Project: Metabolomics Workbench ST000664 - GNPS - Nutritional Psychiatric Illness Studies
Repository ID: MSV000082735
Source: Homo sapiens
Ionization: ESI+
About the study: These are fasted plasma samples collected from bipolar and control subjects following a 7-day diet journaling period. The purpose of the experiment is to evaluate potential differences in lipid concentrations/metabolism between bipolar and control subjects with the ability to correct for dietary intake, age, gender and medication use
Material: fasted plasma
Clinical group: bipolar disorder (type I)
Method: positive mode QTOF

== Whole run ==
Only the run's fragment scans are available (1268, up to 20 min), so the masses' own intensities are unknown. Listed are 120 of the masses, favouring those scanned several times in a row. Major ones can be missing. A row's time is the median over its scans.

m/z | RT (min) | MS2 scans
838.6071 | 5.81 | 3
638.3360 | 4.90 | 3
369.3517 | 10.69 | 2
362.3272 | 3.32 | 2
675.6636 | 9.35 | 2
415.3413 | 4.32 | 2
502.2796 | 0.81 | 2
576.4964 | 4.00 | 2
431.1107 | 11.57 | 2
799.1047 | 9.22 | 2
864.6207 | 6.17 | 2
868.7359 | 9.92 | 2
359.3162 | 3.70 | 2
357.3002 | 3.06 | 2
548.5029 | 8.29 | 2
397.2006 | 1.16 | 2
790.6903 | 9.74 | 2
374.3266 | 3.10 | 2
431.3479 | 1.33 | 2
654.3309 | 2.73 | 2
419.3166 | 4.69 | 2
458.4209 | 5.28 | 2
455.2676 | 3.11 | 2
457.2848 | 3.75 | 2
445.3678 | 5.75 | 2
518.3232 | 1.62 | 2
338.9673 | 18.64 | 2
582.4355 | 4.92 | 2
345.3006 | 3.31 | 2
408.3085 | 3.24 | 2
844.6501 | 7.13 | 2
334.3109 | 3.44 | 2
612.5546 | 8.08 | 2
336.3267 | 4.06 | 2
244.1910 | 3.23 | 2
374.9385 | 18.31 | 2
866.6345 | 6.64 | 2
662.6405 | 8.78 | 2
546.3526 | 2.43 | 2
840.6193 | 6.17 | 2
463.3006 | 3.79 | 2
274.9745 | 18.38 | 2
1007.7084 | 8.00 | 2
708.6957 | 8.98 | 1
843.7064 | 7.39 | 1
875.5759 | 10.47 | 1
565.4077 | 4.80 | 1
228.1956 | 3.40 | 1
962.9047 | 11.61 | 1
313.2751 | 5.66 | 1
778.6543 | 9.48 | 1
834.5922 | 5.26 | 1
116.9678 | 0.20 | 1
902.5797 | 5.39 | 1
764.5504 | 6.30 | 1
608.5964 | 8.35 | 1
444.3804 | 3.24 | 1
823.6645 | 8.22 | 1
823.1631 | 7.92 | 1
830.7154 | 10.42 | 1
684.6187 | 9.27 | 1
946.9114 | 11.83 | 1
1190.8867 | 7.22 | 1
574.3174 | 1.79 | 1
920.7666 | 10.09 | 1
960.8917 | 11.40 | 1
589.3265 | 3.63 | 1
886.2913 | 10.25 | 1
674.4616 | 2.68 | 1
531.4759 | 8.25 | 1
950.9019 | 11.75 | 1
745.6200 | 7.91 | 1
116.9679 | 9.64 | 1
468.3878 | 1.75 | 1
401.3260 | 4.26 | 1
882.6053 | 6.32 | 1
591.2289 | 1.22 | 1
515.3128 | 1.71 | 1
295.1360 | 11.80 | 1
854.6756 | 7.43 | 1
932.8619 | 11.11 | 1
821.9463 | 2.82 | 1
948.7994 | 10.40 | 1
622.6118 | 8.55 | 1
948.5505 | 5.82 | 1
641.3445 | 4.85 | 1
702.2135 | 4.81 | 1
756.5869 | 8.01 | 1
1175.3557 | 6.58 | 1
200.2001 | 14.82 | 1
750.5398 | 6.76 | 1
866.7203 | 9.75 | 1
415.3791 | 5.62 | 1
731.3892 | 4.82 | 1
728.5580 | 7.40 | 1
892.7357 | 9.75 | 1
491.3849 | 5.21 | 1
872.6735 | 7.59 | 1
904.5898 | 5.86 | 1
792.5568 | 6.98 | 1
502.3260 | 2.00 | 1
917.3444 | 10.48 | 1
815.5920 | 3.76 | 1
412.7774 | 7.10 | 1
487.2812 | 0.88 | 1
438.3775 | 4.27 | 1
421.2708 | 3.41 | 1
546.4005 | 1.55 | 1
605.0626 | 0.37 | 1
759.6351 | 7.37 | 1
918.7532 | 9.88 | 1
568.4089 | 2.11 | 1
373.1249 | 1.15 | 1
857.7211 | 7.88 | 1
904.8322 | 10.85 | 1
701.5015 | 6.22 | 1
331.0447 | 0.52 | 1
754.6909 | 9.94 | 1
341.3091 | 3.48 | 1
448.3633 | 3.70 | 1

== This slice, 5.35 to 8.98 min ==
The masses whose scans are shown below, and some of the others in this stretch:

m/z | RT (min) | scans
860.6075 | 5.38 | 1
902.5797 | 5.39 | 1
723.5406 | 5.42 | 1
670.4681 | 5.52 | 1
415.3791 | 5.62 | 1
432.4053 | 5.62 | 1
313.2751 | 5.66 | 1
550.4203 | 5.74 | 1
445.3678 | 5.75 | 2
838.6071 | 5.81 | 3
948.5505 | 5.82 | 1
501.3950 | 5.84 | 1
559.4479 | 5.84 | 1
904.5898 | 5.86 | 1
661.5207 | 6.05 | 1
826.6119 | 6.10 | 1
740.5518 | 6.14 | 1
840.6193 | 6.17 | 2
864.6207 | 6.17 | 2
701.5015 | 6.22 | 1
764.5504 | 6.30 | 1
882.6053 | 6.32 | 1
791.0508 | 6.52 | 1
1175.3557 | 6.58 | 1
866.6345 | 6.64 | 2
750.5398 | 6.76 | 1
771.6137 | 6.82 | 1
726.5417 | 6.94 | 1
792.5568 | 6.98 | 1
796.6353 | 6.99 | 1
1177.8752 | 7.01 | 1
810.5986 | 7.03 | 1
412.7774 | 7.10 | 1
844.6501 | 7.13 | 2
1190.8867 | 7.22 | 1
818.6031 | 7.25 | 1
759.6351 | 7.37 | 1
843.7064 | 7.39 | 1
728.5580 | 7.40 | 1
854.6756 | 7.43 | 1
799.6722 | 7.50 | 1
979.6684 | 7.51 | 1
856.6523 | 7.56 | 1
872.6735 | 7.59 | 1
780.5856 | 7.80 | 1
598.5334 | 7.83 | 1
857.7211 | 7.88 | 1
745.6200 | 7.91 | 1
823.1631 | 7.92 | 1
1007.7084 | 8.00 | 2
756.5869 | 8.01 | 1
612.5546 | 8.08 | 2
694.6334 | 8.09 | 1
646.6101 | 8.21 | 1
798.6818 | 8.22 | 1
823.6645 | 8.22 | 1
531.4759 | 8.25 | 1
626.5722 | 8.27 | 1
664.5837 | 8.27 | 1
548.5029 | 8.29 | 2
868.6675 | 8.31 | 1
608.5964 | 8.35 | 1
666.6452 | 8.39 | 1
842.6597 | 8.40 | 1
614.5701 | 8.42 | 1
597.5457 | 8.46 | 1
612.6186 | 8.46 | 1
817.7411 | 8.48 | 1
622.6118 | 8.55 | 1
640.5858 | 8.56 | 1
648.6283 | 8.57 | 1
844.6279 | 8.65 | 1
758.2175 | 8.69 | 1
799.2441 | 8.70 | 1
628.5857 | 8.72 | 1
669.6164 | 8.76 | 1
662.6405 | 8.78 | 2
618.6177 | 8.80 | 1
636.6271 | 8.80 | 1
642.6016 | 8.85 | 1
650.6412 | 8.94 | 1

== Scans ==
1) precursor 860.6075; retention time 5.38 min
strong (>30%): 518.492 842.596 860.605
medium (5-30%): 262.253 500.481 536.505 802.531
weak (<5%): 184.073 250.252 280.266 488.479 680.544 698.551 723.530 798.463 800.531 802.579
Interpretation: Tentatively the lipid Hex2Cer 34:2;O2 (C46H85NO13, [M+H]+). Confidence 0.82.
Peak assignments:
860.605: precursor
842.596: C46H84NO12+ (H2O lost)
802.531: C42H76NO13+ (C4H10 lost)
680.544: C40H74NO7+
536.505: C34H66NO3+
518.492: C34H64NO2+
262.253: C18H32N+

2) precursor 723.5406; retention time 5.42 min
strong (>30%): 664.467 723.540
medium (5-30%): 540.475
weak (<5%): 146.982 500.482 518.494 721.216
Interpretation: Tentatively the lipid SM 34:2;O2 (C39H77N2O6P, [M+Na]+). Confidence 0.55.
Peak assignments:
723.540: precursor
664.467: C36H68NNaO6P+ (C3H9N lost)

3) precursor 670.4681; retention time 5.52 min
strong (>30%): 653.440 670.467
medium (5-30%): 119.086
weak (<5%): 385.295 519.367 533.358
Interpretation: Likely formula C40H60O7 ([M+NH4]+, ion C40H64NO7+). Confidence 0.79.
Peak assignments:
670.467: precursor
653.440: C40H61O7+ (NH3 lost)
519.367: C31H51O6+
119.086: C9H11+

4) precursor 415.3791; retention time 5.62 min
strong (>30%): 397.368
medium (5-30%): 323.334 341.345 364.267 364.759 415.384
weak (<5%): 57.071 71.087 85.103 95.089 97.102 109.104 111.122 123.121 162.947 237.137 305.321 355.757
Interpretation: Tentatively the lipid MG 22:0 (C25H50O4, [M+H]+). Confidence 0.63.
Peak assignments:
415.384: precursor
397.368: C25H49O3+ (H2O lost)
341.345: C22H45O2+ (C3H6O2 lost)
323.334: C22H43O+ (C3H8O3 lost)

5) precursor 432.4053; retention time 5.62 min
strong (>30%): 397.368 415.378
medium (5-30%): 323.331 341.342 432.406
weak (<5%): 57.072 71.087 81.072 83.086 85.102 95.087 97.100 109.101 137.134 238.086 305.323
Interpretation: Elutes with scan 4, and together they fit one molecule, C25H50O4, as [M+H]+ there and [M+NH4]+ here. Tentatively the lipid MG 22:0 (C25H50O4, [M+NH4]+). Confidence 0.66.
Peak assignments:
432.406: precursor
415.378: C25H51O4+ (NH3 lost)
397.368: C25H49O3+ (H2O + NH3 lost)
341.342: C22H45O2+ (C3H9NO2 lost)
323.331: C22H43O+

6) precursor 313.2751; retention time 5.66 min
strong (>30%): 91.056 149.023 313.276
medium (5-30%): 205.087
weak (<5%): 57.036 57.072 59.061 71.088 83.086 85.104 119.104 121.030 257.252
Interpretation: Ion formula probably C19H37O3+. May be an in-source fragment.

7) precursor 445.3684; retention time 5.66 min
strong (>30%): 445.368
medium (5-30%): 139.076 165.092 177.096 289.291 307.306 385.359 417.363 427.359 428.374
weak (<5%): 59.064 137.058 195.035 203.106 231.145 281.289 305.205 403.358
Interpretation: Ion formula probably C29H49O3+.

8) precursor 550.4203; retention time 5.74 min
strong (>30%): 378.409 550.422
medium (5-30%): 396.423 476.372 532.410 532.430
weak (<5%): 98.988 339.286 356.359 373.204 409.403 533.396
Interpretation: Likely formula C29H60NO6P ([M+H]+, ion C29H61NO6P+). A better scan would help confirm this. Confidence 0.71.
Peak assignments:
550.422: precursor
533.396: C29H58O6P+ (NH3 lost)
532.410: C29H59NO5P+ (H2O lost)
409.403: C27H53O2+
396.423: C26H54NO+
378.409: C26H52N+

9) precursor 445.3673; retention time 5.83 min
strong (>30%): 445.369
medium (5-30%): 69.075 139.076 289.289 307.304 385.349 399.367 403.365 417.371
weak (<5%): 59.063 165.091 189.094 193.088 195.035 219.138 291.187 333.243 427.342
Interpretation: Ion formula probably C29H49O3+. Confidence 0.80.
Candidates for C29H48O3 [M+H]+, with the chance of each:
CC(=O)OC1CCC2(C)C3CCC4(C)C(C(C)CCCC(C)C)CCC4C3CC3OC32C1, p=0.16
CC(C)CCCC(C)C1CCC2C3CC4OC45CC(CC(=O)O)CCC5(C)C3CCC12C, p=0.06
COC12CCC3(C)C4CCC5(C)C(C(C)CCCC(C)C)CCC5C4CCC3(O1)C(=O)C2, p=0.04
something else, p=0.74
Peak assignments:
445.369: precursor
417.371: C28H49O2+ (CO lost)
385.349: C27H45O+ (C2H4O2 lost)
333.243: C21H33O3+
289.289: C21H37+
219.138: C14H19O2+
193.088: C11H13O3+
165.091: C10H13O2+
139.076: C8H11O2+

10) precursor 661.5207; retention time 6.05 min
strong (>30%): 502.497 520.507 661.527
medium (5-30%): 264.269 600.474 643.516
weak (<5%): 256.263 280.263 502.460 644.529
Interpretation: Lipid PE-Cer 34:1;O2 (C36H73N2O6P, [M+H]+); chains and positions are not fixed. Confidence 0.98.
Peak assignments:
661.527: precursor
643.516: C36H72N2O5P+ (H2O lost)
600.474: C34H67NO5P+ (C2H7NO lost)
520.507: C34H66NO2+
502.497: C34H64NO+
280.263: C18H34NO+
264.269: C18H34N+

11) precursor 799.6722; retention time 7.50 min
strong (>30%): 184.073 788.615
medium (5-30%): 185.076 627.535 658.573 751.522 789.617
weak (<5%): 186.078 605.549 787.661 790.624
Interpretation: Composition C46H92N2O6P+; not identified further.

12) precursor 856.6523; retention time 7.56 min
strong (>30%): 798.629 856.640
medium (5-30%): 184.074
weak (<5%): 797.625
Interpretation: Ion formula probably C52H91NO6P+. This ion alone may not settle the call. Confidence 0.60.
Peak assignments:
797.625: C50H86O5P+ (C2H5NO lost)
184.074: C5H15NO4P+

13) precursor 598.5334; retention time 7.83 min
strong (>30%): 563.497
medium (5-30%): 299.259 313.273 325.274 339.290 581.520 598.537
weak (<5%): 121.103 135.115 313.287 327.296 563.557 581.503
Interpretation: Composition C36H72NO5+; not identified further.

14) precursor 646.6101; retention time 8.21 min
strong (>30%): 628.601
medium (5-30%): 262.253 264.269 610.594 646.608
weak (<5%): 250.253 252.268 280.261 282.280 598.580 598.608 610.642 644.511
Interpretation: Likely formula C42H79NO3 ([M+H]+, ion C42H80NO3+). Confidence 0.99. Class: Sphingolipids.
Peak assignments:
646.608: precursor
628.601: C42H78NO2+ (H2O lost)
610.594: C42H76NO+ (2 H2O lost)
264.269: C18H34N+
262.253: C18H32N+

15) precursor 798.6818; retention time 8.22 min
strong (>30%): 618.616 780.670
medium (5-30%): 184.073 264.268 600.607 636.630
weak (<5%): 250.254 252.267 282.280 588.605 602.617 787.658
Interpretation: Likely formula C47H91NO8 ([M+H]+, ion C47H92NO8+). Confidence 1.00. Class: Sphingolipids.
Peak assignments:
780.670: C47H90NO7+ (H2O lost)
636.630: C41H82NO3+
618.616: C41H80NO2+
600.607: C41H78NO+
264.268: C18H34N+
250.254: C17H32N+

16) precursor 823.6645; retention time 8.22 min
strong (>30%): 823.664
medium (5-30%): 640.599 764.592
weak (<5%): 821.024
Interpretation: Lipid SM 41:1;O2 (C46H93N2O6P, [M+Na]+); chains and positions are not fixed. Confidence 0.95.
Peak assignments:
823.664: precursor
764.592: C43H84NNaO6P+ (C3H9N lost)

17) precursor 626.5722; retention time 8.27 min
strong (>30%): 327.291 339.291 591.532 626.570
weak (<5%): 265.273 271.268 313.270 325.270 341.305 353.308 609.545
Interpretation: DG 17:0_18:1, C38H72O5, [M+NH4]+; diacylglycerol by its class-specific fragments. Double-bond positions are not determined.
Peak assignments:
626.570: precursor
609.545: C38H73O5+ (NH3 lost)
591.532: C38H71O4+ (H2O + NH3 lost)
353.308: C22H41O3+
339.291: C21H39O3+
327.291: C20H39O3+

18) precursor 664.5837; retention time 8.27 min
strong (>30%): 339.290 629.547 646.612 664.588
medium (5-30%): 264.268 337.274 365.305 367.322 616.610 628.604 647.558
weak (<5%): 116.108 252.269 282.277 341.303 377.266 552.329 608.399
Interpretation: Fragments are those of a diacylglycerol. Mass fits DG 38:3, C41H74O5, as [M+NH4]+. Sum composition; the individual chains are not resolved.
Peak assignments:
664.588: precursor
647.558: C41H75O5+ (NH3 lost)
629.547: C41H73O4+ (H2O + NH3 lost)
367.322: C23H43O3+
365.305: C23H41O3+
339.290: C21H39O3+
337.274: C21H37O3+
264.268: C18H34N+
252.269: C17H34N+

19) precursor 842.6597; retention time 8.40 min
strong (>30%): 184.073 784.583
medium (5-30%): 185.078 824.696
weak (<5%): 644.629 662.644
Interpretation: PC 40:2, C48H92NO8P, [M+H]+; phosphatidylcholine by its class-specific fragments. Only the total of carbons and double bonds is known.
Peak assignments:
784.583: C44H83NO8P+ (C4H10 lost)
662.644: C43H84NO3+
184.073: C5H15NO4P+

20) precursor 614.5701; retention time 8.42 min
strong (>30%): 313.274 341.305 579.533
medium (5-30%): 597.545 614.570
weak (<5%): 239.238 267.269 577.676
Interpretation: Lipid: DG 16:0_18:0 (C37H72O5, [M+NH4]+).
Peak assignments:
614.570: precursor
597.545: C37H73O5+ (NH3 lost)
579.533: C37H71O4+ (H2O + NH3 lost)
341.305: C21H41O3+
313.274: C19H37O3+

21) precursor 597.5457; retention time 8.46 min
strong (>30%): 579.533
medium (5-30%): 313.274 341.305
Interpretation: Elutes with scan 20, and together they fit one molecule, C37H72O5, as [M+NH4]+ there and [M+H]+ here. That would make the ion C37H73O5+.
Peak assignments:
579.533: C37H71O4+ (H2O lost)
341.305: C21H41O3+
313.274: C19H37O3+

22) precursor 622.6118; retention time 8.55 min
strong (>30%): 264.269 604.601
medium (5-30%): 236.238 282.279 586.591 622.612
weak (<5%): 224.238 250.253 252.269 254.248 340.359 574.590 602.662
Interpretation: Lipid: Cer 40:1;O2 (C40H79NO3, [M+H]+).
Peak assignments:
622.612: precursor
604.601: C40H78NO2+ (H2O lost)
586.591: C40H76NO+ (2 H2O lost)
282.279: C18H36NO+
264.269: C18H34N+
236.238: C16H30N+

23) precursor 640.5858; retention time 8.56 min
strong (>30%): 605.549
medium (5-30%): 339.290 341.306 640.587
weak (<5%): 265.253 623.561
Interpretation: Likely formula C39H74O5 ([M+NH4]+, ion C39H78NO5+). Confidence 1.00. Class: Glycerolipids.
Peak assignments:
640.587: precursor
605.549: C39H73O4+ (H2O + NH3 lost)
341.306: C21H41O3+
339.290: C21H39O3+

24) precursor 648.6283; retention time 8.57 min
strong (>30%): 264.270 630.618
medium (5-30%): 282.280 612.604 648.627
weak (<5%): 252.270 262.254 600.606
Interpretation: Lipid: Cer 18:1;O2/24:1 (C42H81NO3, [M+H]+).
Peak assignments:
648.627: precursor
630.618: C42H80NO2+ (H2O lost)
282.280: C18H36NO+
264.270: C18H34N+
262.254: C18H32N+

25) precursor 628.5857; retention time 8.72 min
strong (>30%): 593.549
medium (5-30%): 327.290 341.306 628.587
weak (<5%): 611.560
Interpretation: Likely formula C38H74O5 ([M+NH4]+, ion C38H78NO5+). Confidence 0.99. Class: Glycerolipids.
Peak assignments:
628.587: precursor
593.549: C38H73O4+ (H2O + NH3 lost)
341.306: C21H41O3+
327.290: C20H39O3+

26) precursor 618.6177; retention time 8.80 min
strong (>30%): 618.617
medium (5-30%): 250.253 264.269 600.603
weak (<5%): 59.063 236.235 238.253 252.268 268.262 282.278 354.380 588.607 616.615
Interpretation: Composition C41H80NO2+; not identified further. Confidence 1.00. Class: Sphingolipids.
Peak assignments:
588.607: C40H78NO+ (CH2O lost)
282.278: C18H36NO+
268.262: C17H34NO+
264.269: C18H34N+
252.268: C17H34N+
250.253: C17H32N+

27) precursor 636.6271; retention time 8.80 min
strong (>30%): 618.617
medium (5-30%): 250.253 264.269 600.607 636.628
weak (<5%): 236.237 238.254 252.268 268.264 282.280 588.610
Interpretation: Tentatively the lipid Cer 41:1;O2 (C41H81NO3, [M+H]+). Confidence 0.55.
Peak assignments:
636.628: precursor
618.617: C41H80NO2+ (H2O lost)
600.607: C41H78NO+ (2 H2O lost)
282.280: C18H36NO+
264.269: C18H34N+
250.253: C17H32N+

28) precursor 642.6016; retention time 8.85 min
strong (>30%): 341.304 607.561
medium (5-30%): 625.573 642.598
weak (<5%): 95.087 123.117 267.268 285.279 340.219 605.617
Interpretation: [M+NH4]+ of DG 18:0_18:0, C39H76O5 (rule-based lipid annotation). Branching and the place of the chain on the backbone are not determined.
Peak assignments:
642.598: precursor
625.573: C39H77O5+ (NH3 lost)
341.304: C21H41O3+
267.268: C18H35O+

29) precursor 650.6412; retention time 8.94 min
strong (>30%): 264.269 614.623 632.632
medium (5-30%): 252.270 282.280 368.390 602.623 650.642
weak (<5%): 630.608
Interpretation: [M+H]+ of Cer 18:1;O2/24:0, C42H83NO3 (rule-based lipid annotation). Double-bond positions are not determined.
Peak assignments:
650.642: precursor
632.632: C42H82NO2+ (H2O lost)
614.623: C42H80NO+ (2 H2O lost)
602.623: C41H80NO+ (CH4O2 lost)
368.390: C24H50NO+
282.280: C18H36NO+
264.269: C18H34N+
252.270: C17H34N+

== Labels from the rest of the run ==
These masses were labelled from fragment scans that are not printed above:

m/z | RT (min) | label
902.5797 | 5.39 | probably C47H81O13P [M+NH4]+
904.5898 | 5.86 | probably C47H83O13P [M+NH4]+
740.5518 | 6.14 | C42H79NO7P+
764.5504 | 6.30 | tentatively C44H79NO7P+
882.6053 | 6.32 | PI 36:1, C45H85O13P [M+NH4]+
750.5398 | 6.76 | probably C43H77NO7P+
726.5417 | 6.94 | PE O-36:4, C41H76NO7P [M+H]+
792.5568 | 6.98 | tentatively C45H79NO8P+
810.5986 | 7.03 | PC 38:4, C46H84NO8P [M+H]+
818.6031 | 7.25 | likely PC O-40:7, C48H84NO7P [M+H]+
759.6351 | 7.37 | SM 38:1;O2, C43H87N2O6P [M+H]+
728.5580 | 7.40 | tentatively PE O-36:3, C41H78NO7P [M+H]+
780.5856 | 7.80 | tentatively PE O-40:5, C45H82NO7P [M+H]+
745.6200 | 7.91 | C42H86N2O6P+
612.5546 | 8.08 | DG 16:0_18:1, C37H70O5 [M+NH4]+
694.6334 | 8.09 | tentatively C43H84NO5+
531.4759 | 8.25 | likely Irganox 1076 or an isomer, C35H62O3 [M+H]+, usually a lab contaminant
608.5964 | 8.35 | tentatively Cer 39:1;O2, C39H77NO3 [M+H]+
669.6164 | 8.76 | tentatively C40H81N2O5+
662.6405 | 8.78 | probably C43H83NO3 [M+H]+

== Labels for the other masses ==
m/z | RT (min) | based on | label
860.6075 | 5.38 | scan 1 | tentatively Hex2Cer 34:2;O2, C46H85NO13 [M+H]+
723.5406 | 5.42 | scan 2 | tentatively SM 34:2;O2, C39H77N2O6P [M+Na]+
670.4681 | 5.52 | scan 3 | probably C40H60O7 [M+NH4]+
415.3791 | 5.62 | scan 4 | tentatively MG 22:0, C25H50O4 [M+H]+
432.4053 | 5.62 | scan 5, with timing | probably [M+NH4]+ of the molecule that gives 415.3791 (tentatively MG 22:0)
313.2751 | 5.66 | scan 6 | tentatively C19H37O3+
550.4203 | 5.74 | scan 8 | probably C29H60NO6P [M+H]+
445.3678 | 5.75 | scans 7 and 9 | tentatively C29H49O3+
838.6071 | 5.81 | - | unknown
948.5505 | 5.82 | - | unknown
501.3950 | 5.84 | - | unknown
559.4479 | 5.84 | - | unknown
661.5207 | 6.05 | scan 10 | PE-Cer 34:1;O2, C36H73N2O6P [M+H]+
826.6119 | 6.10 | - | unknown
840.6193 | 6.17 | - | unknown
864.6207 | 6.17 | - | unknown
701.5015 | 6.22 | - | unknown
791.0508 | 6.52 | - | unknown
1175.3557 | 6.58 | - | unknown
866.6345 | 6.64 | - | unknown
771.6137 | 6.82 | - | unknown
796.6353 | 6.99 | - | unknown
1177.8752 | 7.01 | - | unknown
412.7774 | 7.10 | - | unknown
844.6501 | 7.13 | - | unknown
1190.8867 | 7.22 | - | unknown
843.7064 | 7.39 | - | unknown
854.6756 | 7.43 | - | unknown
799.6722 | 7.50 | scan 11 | probably C46H92N2O6P+
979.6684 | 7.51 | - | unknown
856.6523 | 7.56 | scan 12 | tentatively C52H91NO6P+
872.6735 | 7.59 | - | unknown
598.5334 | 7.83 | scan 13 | probably C36H72NO5+
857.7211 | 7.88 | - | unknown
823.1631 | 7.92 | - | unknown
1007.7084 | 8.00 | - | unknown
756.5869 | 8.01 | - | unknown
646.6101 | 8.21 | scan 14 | probably C42H79NO3 [M+H]+
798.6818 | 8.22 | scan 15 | probably C47H91NO8 [M+H]+
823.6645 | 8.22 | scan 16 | SM 41:1;O2, C46H93N2O6P [M+Na]+
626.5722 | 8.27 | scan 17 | DG 17:0_18:1, C38H72O5 [M+NH4]+
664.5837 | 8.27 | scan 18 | DG 38:3, C41H74O5 [M+NH4]+
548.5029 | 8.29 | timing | probably [M+NH4]+ of the molecule that gives 531.4759 (likely Irganox 1076 or an isomer), usually a lab contaminant
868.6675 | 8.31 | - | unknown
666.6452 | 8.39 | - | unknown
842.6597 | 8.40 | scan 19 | PC 40:2, C48H92NO8P [M+H]+
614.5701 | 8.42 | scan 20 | DG 16:0_18:0, C37H72O5 [M+NH4]+
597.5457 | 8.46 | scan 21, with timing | probably [M+H]+ of the molecule that gives 614.5701 (DG 16:0_18:0)
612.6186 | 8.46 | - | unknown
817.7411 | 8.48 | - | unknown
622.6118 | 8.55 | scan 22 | Cer 40:1;O2, C40H79NO3 [M+H]+
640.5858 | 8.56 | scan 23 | probably C39H74O5 [M+NH4]+
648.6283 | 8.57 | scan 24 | Cer 18:1;O2/24:1, C42H81NO3 [M+H]+
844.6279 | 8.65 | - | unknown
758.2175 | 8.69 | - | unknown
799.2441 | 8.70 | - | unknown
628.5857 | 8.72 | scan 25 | probably C38H74O5 [M+NH4]+
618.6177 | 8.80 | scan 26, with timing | probably [M+H-H2O]+ of the molecule that gives 636.6271 (tentatively Cer 41:1;O2)
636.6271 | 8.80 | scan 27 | tentatively Cer 41:1;O2, C41H81NO3 [M+H]+
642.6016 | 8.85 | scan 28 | DG 18:0_18:0, C39H76O5 [M+NH4]+
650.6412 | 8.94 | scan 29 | Cer 18:1;O2/24:0, C42H83NO3 [M+H]+

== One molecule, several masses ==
- At 5.62 min, 2 masses probably come from one molecule, tentatively MG 22:0 (C25H50O4): 415.3791 [M+H]+ and 432.4053 [M+NH4]+.
- At 8.25 min, 2 masses probably come from one molecule, likely Irganox 1076 or an isomer (C35H62O3), usually a lab contaminant: 531.4759 [M+H]+ and 548.5029 [M+NH4]+.
- At 8.42 min, 2 masses probably come from one molecule, DG 16:0_18:0 (C37H72O5): 614.5701 [M+NH4]+ and 597.5457 [M+H]+.
- At 8.80 min, 2 masses probably come from one molecule, tentatively Cer 41:1;O2 (C41H81NO3): 636.6271 [M+H]+ and 618.6177 [M+H-H2O]+.